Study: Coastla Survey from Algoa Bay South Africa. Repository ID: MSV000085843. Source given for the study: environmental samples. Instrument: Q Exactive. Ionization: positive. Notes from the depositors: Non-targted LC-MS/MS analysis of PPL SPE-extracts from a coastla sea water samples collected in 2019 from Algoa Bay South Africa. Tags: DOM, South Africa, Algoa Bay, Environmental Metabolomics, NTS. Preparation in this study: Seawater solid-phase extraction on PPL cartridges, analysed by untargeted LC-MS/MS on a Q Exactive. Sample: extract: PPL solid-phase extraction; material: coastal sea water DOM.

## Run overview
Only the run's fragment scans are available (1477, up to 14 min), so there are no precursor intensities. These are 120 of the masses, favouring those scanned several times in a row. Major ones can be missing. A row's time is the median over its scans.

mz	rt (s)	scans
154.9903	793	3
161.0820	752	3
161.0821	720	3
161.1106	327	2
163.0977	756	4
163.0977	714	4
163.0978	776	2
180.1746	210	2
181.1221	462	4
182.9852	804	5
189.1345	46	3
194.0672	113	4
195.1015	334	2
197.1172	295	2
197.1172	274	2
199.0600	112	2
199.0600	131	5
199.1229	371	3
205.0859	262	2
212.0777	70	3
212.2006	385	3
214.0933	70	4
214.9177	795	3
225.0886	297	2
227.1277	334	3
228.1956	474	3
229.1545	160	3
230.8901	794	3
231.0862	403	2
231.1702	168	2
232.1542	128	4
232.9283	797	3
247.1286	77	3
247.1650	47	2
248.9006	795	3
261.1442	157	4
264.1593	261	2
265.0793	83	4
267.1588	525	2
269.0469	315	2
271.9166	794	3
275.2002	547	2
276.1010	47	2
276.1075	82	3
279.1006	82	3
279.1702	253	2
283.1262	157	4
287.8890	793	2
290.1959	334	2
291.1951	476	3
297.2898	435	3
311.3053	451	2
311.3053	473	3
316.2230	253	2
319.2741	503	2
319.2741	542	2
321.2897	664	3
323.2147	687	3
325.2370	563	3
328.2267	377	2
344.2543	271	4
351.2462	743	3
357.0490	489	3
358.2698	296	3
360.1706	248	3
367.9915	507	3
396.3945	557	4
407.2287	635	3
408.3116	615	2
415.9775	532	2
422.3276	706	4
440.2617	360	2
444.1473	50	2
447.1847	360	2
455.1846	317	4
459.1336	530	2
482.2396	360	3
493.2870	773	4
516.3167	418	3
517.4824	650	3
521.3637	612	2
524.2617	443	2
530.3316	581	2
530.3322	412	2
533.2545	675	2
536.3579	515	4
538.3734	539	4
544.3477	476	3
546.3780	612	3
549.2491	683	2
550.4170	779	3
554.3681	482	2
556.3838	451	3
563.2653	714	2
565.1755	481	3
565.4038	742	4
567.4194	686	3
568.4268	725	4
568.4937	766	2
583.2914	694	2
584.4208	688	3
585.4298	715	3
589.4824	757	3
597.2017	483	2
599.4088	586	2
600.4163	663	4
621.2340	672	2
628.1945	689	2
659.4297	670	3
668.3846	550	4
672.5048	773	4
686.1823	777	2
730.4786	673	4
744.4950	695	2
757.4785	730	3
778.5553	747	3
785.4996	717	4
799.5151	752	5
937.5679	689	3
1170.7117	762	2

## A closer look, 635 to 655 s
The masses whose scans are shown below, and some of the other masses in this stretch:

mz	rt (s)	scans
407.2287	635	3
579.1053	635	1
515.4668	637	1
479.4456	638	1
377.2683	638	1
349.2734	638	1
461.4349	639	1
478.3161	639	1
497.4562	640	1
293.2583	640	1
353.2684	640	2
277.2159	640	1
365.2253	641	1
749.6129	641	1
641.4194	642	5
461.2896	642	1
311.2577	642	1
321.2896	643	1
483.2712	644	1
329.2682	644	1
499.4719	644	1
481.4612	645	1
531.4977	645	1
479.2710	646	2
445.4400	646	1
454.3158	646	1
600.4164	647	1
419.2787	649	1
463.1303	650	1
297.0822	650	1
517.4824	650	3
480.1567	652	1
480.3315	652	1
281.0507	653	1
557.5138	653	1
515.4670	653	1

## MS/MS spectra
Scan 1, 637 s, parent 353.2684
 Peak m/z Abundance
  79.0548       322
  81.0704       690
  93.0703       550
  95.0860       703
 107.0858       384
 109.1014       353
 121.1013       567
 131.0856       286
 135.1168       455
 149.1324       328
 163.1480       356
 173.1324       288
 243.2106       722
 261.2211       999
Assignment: [M+H]+ of MG 18:3, C21H36O4. (p = 0.92).
Fragment ions: 79.0548: C6H7+; 81.0704: C6H9+; 93.0703: C7H9+; 95.0860: C7H11+; 107.0858: C8H11+; 109.1014: C8H13+; 121.1013: C9H13+; 131.0856: C10H11+; 135.1168: C10H15+; 149.1324: C11H17+; 163.1480: C12H19+; 173.1324: C13H17+; 243.2106: C18H27+; 261.2211: C18H29O+ (loss of C3H8O3)

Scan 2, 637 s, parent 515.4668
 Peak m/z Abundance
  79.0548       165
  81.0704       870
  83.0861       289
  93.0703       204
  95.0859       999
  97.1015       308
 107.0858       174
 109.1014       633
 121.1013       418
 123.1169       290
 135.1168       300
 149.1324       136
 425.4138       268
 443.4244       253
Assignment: Ion C31H63O5+, likely [M+H]+ of C31H62O5; structure open. (p = 0.98).
Fragment ions: 79.0548: C6H7+; 81.0704: C6H9+; 83.0861: C6H11+; 93.0703: C7H9+; 95.0859: C7H11+; 97.1015: C7H13+; 107.0858: C8H11+; 109.1014: C8H13+; 121.1013: C9H13+; 123.1169: C9H15+; 135.1168: C10H15+; 149.1324: C11H17+; 425.4138: C31H53+; 443.4244: C31H55O+
Chance of each structure for C31H62O5 [M+H]+: 15% 2-[2,2,3,3-tetrakis(2-hydroxyethyl)cyclohenicosyl]ethanol, OCCC1CCCCCCCCCCCCCCCCCCC(CCO)(CCO)C1(CCO)CCO; 6% [2,2,3,3-tetrakis(hydroxymethyl)cyclohexacosyl]methanol, OCC1CCCCCCCCCCCCCCCCCCCCCCCC(CO)(CO)C1(CO)CO; 79% not listed

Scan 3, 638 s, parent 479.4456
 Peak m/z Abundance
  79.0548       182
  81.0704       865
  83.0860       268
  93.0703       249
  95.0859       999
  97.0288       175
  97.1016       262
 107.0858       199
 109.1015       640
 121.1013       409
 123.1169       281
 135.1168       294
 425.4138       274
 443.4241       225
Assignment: Comes out with scan 2, and together they fit one molecule, C31H62O5, as [M+H]+ there and [M+H-2H2O]+ here. So this ion is probably C31H59O3+.
Fragment ions: 79.0548: C6H7+; 81.0704: C6H9+; 83.0860: C6H11+; 93.0703: C7H9+; 95.0859: C7H11+; 97.0288: C5H5O2+; 97.1016: C7H13+; 107.0858: C8H11+; 109.1015: C8H13+; 121.1013: C9H13+; 123.1169: C9H15+; 135.1168: C10H15+; 425.4138: C31H53+ (loss of 3 H2O); 443.4241: C31H55O+ (loss of 2 H2O)

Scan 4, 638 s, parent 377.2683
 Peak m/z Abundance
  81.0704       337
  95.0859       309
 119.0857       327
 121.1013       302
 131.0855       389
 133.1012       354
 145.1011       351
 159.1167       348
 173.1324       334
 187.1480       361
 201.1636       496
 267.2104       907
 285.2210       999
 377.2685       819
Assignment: Ion formula C23H37O4+; adduct and structure open. (p = 1.00).
Fragment ions: 81.0704: C6H9+; 95.0859: C7H11+; 119.0857: C9H11+; 121.1013: C9H13+; 131.0855: C10H11+; 133.1012: C10H13+; 145.1011: C11H13+; 159.1167: C12H15+; 173.1324: C13H17+; 187.1480: C14H19+; 201.1636: C15H21+; 267.2104: C20H27+; 285.2210: C20H29O+ (loss of C3H8O3); 377.2685: precursor

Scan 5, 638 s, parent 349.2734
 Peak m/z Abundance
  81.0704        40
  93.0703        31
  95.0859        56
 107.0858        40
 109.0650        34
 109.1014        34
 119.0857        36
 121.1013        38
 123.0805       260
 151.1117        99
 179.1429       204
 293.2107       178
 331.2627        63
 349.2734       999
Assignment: [M+H]+ of C22H36O3; a weak lead is CCCC=Cc1oc(CCCCCCCCCCC(=O)O)c(C)c1C or something close to it. (p = 0.57).
Fragment ions: 81.0704: C6H9+; 93.0703: C7H9+; 95.0859: C7H11+; 107.0858: C8H11+; 109.0650: C7H9O+; 109.1014: C8H13+; 119.0857: C9H11+; 121.1013: C9H13+; 123.0805: C8H11O+; 151.1117: C10H15O+; 179.1429: C12H19O+; 293.2107: C18H29O3+ (loss of C4H8); 331.2627: C22H35O2+ (loss of H2O); 349.2734: precursor

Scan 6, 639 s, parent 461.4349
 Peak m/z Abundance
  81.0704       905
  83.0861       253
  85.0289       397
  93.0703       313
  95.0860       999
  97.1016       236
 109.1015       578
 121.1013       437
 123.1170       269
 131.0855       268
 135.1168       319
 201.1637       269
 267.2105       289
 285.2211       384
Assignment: Ion formula C31H57O2+; adduct and structure open. (p = 0.99).
Fragment ions: 81.0704: C6H9+; 83.0861: C6H11+; 85.0289: C4H5O2+; 93.0703: C7H9+; 95.0860: C7H11+; 97.1016: C7H13+; 109.1015: C8H13+; 121.1013: C9H13+; 123.1170: C9H15+; 131.0855: C10H11+; 135.1168: C10H15+; 201.1637: C15H21+

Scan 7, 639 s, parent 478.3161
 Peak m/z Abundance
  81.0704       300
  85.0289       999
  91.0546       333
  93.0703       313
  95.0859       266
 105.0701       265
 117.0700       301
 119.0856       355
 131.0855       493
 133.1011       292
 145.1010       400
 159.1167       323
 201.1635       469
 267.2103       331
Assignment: Ion formula C27H44NO6+; adduct and structure open. (p = 0.99). Class: Glycerolipids.
Fragment ions: 81.0704: C6H9+; 85.0289: C4H5O2+; 91.0546: C7H7+; 93.0703: C7H9+; 95.0859: C7H11+; 105.0701: C8H9+; 117.0700: C9H9+; 119.0856: C9H11+; 131.0855: C10H11+; 133.1011: C10H13+; 145.1010: C11H13+; 159.1167: C12H15+; 201.1635: C15H21+; 267.2103: C20H27+

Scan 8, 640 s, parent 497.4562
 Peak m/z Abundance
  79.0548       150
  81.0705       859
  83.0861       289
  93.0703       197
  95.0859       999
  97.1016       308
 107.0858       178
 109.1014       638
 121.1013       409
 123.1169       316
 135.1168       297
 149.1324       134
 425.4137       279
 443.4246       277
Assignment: Comes out with scan 2, and the two masses fit one molecule, C31H62O5, as [M+H]+ there and [M+H-H2O]+ here. The ion is then C31H61O4+.
Fragment ions: 79.0548: C6H7+; 81.0705: C6H9+; 83.0861: C6H11+; 93.0703: C7H9+; 95.0859: C7H11+; 97.1016: C7H13+; 107.0858: C8H11+; 109.1014: C8H13+; 121.1013: C9H13+; 123.1169: C9H15+; 135.1168: C10H15+; 149.1324: C11H17+; 425.4137: C31H53+; 443.4246: C31H55O+ (loss of 3 H2O)

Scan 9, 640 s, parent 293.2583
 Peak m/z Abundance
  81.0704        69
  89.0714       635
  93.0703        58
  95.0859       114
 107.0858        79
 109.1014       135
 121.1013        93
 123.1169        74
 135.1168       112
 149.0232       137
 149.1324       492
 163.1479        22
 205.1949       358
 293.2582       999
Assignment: Candidate ion formulas, none certain: C18H33N2O+, score 0.61. The first would be C18H32N2O as [M+H]+. If C18H33N2O+: assigned ions: 205.1949 C15H25+, 149.1324 C11H17+, 135.1168 C10H15+, 123.1169 C9H15+, 121.1013 C9H13+, 109.1014 C8H13+, 107.0858 C8H11+, 95.0859 C7H11+, 93.0703 C7H9+, 89.0714 C3H9N2O+, 81.0704 C6H9+.

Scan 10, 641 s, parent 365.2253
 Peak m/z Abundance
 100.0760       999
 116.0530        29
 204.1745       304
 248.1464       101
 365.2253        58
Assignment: Best ion formula, uncertain: C20H33N2O2S+. (p = 0.51).
Fragment ions: 100.0760: C5H10NO+; 204.1745: C14H22N+; 248.1464: C15H22NS+; 365.2253: precursor

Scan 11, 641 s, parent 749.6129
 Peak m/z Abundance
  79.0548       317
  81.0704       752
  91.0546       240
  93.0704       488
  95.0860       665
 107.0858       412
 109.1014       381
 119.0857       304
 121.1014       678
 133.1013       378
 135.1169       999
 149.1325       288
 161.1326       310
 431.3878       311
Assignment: Candidate ion formulas, none certain: C42H85O10+, score 0.71. The first would be C42H84O10 as [M+H]+. If C42H85O10+: assigned product ions: 161.1326 C12H17+, 149.1325 C11H17+, 135.1169 C10H15+, 133.1013 C10H13+, 121.1014 C9H13+, 119.0857 C9H11+, 109.1014 C8H13+, 107.0858 C8H11+, 95.0860 C7H11+, 93.0704 C7H9+, 91.0546 C7H7+, 81.0704 C6H9+, 79.0548 C6H7+.

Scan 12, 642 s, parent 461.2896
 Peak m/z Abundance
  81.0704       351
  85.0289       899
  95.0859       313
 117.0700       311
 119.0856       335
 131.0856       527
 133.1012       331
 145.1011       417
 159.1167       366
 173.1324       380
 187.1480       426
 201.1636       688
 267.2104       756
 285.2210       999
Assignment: Ion formula C27H41O6+; adduct and structure open. (p = 0.99).
Fragment ions: 81.0704: C6H9+; 85.0289: C4H5O2+; 95.0859: C7H11+; 117.0700: C9H9+; 119.0856: C9H11+; 131.0856: C10H11+; 133.1012: C10H13+; 145.1011: C11H13+; 159.1167: C12H15+; 173.1324: C13H17+; 187.1480: C14H19+; 201.1636: C15H21+; 267.2104: C20H27+; 285.2210: C20H29O+

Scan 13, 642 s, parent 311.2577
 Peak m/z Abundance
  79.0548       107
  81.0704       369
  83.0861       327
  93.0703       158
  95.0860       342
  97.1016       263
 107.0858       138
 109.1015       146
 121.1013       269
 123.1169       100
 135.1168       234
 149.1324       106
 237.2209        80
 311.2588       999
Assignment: Ion formula C19H35O3+; adduct and structure open. (p = 1.00).
Fragment ions: 79.0548: C6H7+; 81.0704: C6H9+; 83.0861: C6H11+; 93.0703: C7H9+; 95.0860: C7H11+; 97.1016: C7H13+; 107.0858: C8H11+; 109.1015: C8H13+; 121.1013: C9H13+; 123.1169: C9H15+; 135.1168: C10H15+; 149.1324: C11H17+; 237.2209: C16H29O+ (loss of C3H6O2); 311.2588: precursor

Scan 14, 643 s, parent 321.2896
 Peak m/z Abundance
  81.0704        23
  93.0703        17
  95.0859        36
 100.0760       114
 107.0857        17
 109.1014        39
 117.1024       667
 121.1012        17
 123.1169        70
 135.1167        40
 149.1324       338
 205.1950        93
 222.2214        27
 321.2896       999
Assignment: Ion C20H37N2O+, likely [M+H]+ of C20H36N2O; structure open. (p = 0.93). Class: Prenol lipids.
Fragment ions: 95.0859: C7H11+; 100.0760: C5H10NO+; 109.1014: C8H13+; 117.1024: C5H13N2O+; 123.1169: C9H15+; 135.1167: C10H15+; 149.1324: C11H17+; 205.1950: C15H25+; 222.2214: C15H28N+ (loss of C5H9NO); 321.2896: precursor

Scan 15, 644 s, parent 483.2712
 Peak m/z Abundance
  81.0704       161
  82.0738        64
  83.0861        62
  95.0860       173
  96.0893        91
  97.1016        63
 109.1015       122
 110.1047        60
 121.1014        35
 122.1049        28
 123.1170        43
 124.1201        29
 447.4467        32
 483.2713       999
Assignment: Ion C27H40NaO6+, likely [M+Na]+ of C27H40O6; structure open. This ion alone may not settle the call. (p = 0.89).
Fragment ions: 81.0704: C6H9+; 83.0861: C6H11+; 95.0860: C7H11+; 97.1016: C7H13+; 109.1015: C8H13+; 121.1014: C9H13+; 123.1170: C9H15+; 483.2713: precursor

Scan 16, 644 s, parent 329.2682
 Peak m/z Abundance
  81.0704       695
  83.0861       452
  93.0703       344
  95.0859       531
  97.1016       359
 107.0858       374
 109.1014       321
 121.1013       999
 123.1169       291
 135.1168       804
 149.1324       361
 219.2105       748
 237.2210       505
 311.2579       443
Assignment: Ion C19H37O4+, likely [M+H]+ of C19H36O4; structure open. (p = 0.99).
Fragment ions: 81.0704: C6H9+; 83.0861: C6H11+; 93.0703: C7H9+; 95.0859: C7H11+; 97.1016: C7H13+; 107.0858: C8H11+; 109.1014: C8H13+; 121.1013: C9H13+; 123.1169: C9H15+; 135.1168: C10H15+; 149.1324: C11H17+; 219.2105: C16H27+; 237.2210: C16H29O+ (loss of C3H8O3); 311.2579: C19H35O3+ (loss of H2O)

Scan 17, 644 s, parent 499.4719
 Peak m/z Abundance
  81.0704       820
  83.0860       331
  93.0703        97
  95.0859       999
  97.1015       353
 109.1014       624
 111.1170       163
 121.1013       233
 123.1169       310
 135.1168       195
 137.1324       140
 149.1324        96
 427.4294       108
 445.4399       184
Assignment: Ion formula C31H63O4+; adduct and structure open. (p = 1.00).
Fragment ions: 81.0704: C6H9+; 83.0860: C6H11+; 93.0703: C7H9+; 95.0859: C7H11+; 97.1015: C7H13+; 109.1014: C8H13+; 111.1170: C8H15+; 121.1013: C9H13+; 123.1169: C9H15+; 135.1168: C10H15+; 137.1324: C10H17+; 149.1324: C11H17+; 427.4294: C31H55+; 445.4399: C31H57O+ (loss of 3 H2O)

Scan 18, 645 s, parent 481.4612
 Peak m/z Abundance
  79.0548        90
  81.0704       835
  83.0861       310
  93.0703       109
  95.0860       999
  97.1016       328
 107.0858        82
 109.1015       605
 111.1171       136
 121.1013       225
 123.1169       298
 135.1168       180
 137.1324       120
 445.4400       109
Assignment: Ion formula C31H61O3+; adduct and structure open. (p = 0.99).
Fragment ions: 79.0548: C6H7+; 81.0704: C6H9+; 83.0861: C6H11+; 93.0703: C7H9+; 95.0860: C7H11+; 97.1016: C7H13+; 107.0858: C8H11+; 109.1015: C8H13+; 111.1171: C8H15+; 121.1013: C9H13+; 123.1169: C9H15+; 135.1168: C10H15+; 137.1324: C10H17+; 445.4400: C31H57O+ (loss of 2 H2O)
Chance of each structure: 6% 19,27-dimethyl-28-oxononacosanoic acid, CC(=O)C(C)CCCCCCCC(C)CCCCCCCCCCCCCCCCCC(=O)O as [M+H]+; 4% cyclohentriacontane-1,1,2,2-tetrol, OC1(O)CCCCCCCCCCCCCCCCCCCCCCCCCCCCCC1(O)O as [M+H-H2O]+; 90% not listed

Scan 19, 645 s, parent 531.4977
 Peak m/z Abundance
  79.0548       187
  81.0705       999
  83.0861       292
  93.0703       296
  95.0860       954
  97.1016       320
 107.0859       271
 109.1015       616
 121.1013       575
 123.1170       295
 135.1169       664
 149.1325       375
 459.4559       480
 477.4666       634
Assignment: Ion C32H67O5+, likely [M+H]+ of C32H66O5; structure open. (p = 0.95).
Fragment ions: 79.0548: C6H7+; 81.0705: C6H9+; 83.0861: C6H11+; 93.0703: C7H9+; 95.0860: C7H11+; 97.1016: C7H13+; 107.0859: C8H11+; 109.1015: C8H13+; 121.1013: C9H13+; 123.1170: C9H15+; 135.1169: C10H15+; 149.1325: C11H17+; 459.4559: C32H59O+; 477.4666: C32H61O2+ (loss of 3 H2O)

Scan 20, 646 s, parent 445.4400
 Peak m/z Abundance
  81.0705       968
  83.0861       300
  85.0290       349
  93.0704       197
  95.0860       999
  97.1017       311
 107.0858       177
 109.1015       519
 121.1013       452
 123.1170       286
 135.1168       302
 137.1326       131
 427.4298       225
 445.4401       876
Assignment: Best ion formula, uncertain: C31H57O+. (p = 0.83).
Fragment ions: 81.0705: C6H9+; 83.0861: C6H11+; 93.0704: C7H9+; 95.0860: C7H11+; 97.1017: C7H13+; 107.0858: C8H11+; 109.1015: C8H13+; 121.1013: C9H13+; 123.1170: C9H15+; 135.1168: C10H15+; 137.1326: C10H17+; 427.4298: C31H55+ (loss of H2O); 445.4401: precursor

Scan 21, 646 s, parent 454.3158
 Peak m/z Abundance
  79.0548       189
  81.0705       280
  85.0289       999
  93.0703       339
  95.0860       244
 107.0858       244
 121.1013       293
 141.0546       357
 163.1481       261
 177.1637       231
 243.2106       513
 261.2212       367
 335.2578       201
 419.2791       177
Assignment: Ion formula C25H44NO6+; adduct and structure open. (p = 0.98). Class: Glycerolipids.
Fragment ions: 79.0548: C6H7+; 81.0705: C6H9+; 85.0289: C4H5O2+; 93.0703: C7H9+; 95.0860: C7H11+; 107.0858: C8H11+; 121.1013: C9H13+; 141.0546: C7H9O3+; 163.1481: C12H19+; 177.1637: C13H21+; 243.2106: C18H27+; 261.2212: C18H29O+; 335.2578: C21H35O3+; 419.2791: C25H39O5+ (loss of H2O + NH3)

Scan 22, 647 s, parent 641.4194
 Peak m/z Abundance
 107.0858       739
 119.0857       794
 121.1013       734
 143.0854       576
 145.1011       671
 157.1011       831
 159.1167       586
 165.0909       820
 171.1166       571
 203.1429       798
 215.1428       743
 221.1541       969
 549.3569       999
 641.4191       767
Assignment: Ion formula C42H57O5+; adduct and structure open. (p = 0.95).
Fragment ions: 107.0858: C8H11+; 119.0857: C9H11+; 121.1013: C9H13+; 143.0854: C11H11+; 145.1011: C11H13+; 157.1011: C12H13+; 159.1167: C12H15+; 165.0909: C10H13O2+; 171.1166: C13H15+; 203.1429: C14H19O+; 215.1428: C15H19O+; 221.1541: C14H21O2+; 549.3569: C35H49O5+ (loss of C7H8); 641.4191: precursor
Chance of each structure for C42H58O6 [M+H-H2O]+: 23% Fucoxanthin, CC(=O)OC1CC(C)(C)C(=C=CC(C)=CC=CC(C)=CC=CC=C(C)C=CC=C(C)C(=O)CC23OC2(C)CC(O)CC3(C)C)C(C)(O)C1; 77% not listed

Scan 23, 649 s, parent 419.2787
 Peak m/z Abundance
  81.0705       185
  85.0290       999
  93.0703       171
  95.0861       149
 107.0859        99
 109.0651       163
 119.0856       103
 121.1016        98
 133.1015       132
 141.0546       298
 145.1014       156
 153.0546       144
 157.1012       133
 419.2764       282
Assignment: Ion formula C25H39O5+; adduct and structure open. (p = 0.99).
Fragment ions: 81.0705: C6H9+; 85.0290: C4H5O2+; 93.0703: C7H9+; 95.0861: C7H11+; 107.0859: C8H11+; 109.0651: C7H9O+; 119.0856: C9H11+; 121.1016: C9H13+; 133.1015: C10H13+; 141.0546: C7H9O3+; 145.1014: C11H13+; 153.0546: C8H9O3+; 157.1012: C12H13+; 419.2764: precursor

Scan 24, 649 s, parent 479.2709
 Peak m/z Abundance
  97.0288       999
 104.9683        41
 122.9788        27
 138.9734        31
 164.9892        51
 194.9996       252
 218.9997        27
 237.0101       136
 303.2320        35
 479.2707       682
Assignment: Small ions: 97.0288 C5H5O2+. Candidate ion formulas, none certain: C20H39N4O9+, score 0.29.

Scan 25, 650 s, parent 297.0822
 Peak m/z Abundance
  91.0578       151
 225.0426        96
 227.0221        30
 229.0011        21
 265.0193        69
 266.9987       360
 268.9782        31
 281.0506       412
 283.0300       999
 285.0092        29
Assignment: Reads as iron adduct ion (FeC10H25O4S+). (p = 0.68)

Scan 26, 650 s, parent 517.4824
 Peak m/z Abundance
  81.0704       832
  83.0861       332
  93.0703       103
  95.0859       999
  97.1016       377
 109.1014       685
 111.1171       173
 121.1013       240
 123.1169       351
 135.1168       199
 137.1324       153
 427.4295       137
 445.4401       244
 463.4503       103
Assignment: Ion C31H65O5+, likely [M+H]+ of C31H64O5; structure open. (p = 0.97).
Fragment ions: 81.0704: C6H9+; 83.0861: C6H11+; 93.0703: C7H9+; 95.0859: C7H11+; 97.1016: C7H13+; 109.1014: C8H13+; 111.1171: C8H15+; 121.1013: C9H13+; 123.1169: C9H15+; 135.1168: C10H15+; 137.1324: C10H17+; 427.4295: C31H55+; 445.4401: C31H57O+; 463.4503: C31H59O2+ (loss of 3 H2O)

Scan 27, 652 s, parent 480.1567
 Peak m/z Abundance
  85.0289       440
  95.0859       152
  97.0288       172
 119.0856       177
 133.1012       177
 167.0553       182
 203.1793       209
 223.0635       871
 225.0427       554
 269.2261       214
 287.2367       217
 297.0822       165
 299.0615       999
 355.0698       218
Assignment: Small ions: 133.1012 C10H13+, 119.0856 C9H11+, 97.0288 C5H5O2+, 95.0859 C7H11+, 85.0289 C4H5O2+.

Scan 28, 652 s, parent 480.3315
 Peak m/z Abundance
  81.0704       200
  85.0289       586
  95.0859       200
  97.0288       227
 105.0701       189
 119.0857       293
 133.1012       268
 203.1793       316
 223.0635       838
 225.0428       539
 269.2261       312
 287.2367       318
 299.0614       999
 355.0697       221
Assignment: Small ions: 133.1012 C10H13+, 119.0857 C9H11+, 105.0701 C8H9+, 97.0288 C5H5O2+, 95.0859 C7H11+, 85.0289 C4H5O2+, 81.0704 C6H9+.

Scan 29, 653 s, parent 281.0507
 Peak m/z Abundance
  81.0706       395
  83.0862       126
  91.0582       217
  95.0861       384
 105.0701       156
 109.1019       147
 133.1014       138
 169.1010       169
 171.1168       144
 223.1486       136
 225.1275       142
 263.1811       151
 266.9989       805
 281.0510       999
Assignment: Unassigned.

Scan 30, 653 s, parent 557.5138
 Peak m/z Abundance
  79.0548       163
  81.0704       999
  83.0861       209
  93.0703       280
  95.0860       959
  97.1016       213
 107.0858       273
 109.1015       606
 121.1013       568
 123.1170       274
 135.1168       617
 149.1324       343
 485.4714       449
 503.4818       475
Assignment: Ion C34H69O5+, likely [M+H]+ of C34H68O5; structure open. (p = 0.97).
Fragment ions: 79.0548: C6H7+; 81.0704: C6H9+; 83.0861: C6H11+; 93.0703: C7H9+; 95.0860: C7H11+; 97.1016: C7H13+; 107.0858: C8H11+; 109.1015: C8H13+; 121.1013: C9H13+; 123.1170: C9H15+; 135.1168: C10H15+; 149.1324: C11H17+; 485.4714: C34H61O+; 503.4818: C34H63O2+ (loss of 3 H2O)
Chance of each structure for C34H68O5 [M+H]+: 29% 2-[2,2,3,3-tetrakis(2-hydroxyethyl)cyclotetracosyl]ethanol, OCCC1CCCCCCCCCCCCCCCCCCCCCC(CCO)(CCO)C1(CCO)CCO; 7% cyclotetratriacontane-1,1,2,2,3-pentol, OC1CCCCCCCCCCCCCCCCCCCCCCCCCCCCCCCC(O)(O)C1(O)O; 6% [2,2,3,3-tetrakis(hydroxymethyl)cyclononacosyl]methanol, OCC1CCCCCCCCCCCCCCCCCCCCCCCCCCC(CO)(CO)C1(CO)CO; 58% not listed

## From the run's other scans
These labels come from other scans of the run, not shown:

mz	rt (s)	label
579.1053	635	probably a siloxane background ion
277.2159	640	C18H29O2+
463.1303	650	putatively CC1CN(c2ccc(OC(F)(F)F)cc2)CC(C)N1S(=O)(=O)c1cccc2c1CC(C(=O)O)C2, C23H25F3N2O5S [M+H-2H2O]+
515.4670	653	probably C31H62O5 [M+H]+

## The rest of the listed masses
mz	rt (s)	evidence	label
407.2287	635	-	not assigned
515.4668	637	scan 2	probably C31H62O5 [M+H]+
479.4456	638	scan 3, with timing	probably [M+H-2H2O]+ of the molecule that gives 515.4668 (C31H62O5)
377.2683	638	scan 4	C23H37O4+
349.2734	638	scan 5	tentatively CCCC=Cc1oc(CCCCCCCCCCC(=O)O)c(C)c1C or an isomer, C22H36O3 [M+H]+
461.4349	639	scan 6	C31H57O2+
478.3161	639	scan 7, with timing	probably [M+NH4]+ of the molecule that gives 483.2712 (C27H40O6)
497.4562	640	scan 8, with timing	probably [M+H-H2O]+ of the molecule that gives 515.4668 (C31H62O5)
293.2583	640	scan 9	not assigned
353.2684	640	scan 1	MG 18:3, C21H36O4 [M+H]+
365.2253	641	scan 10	tentatively C20H33N2O2S+
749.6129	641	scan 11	not assigned
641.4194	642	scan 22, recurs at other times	C42H57O5+ (perhaps background, or a peak's tail)
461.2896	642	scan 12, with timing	probably [M+H]+ of the molecule that gives 483.2712 (C27H40O6)
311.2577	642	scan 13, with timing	probably [M+H-H2O]+ of the molecule that gives 329.2682 (C19H36O4)
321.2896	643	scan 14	probably C20H36N2O [M+H]+
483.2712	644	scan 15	probably C27H40O6 [M+Na]+
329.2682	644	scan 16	probably C19H36O4 [M+H]+
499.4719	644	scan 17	C31H63O4+
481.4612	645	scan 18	C31H61O3+
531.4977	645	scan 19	probably C32H66O5 [M+H]+
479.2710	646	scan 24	not assigned
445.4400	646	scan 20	tentatively C31H57O+
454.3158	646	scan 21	C25H44NO6+
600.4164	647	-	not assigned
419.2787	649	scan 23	C25H39O5+
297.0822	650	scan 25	probably an iron adduct ion
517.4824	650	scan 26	probably C31H64O5 [M+H]+
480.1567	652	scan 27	not assigned
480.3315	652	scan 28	not assigned
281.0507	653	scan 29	not assigned
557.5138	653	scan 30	probably C34H68O5 [M+H]+

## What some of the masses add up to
- At 637 s, 3 masses probably come from one molecule, C31H62O5: 515.4668 [M+H]+, 497.4562 [M+H-H2O]+ and 479.4456 [M+H-2H2O]+.
- At 644 s, 3 masses probably come from one molecule, C27H40O6: 483.2712 [M+Na]+, 461.2896 [M+H]+ and 478.3161 [M+NH4]+.
- At 644 s, 2 masses probably come from one molecule, C19H36O4: 329.2682 [M+H]+ and 311.2577 [M+H-H2O]+.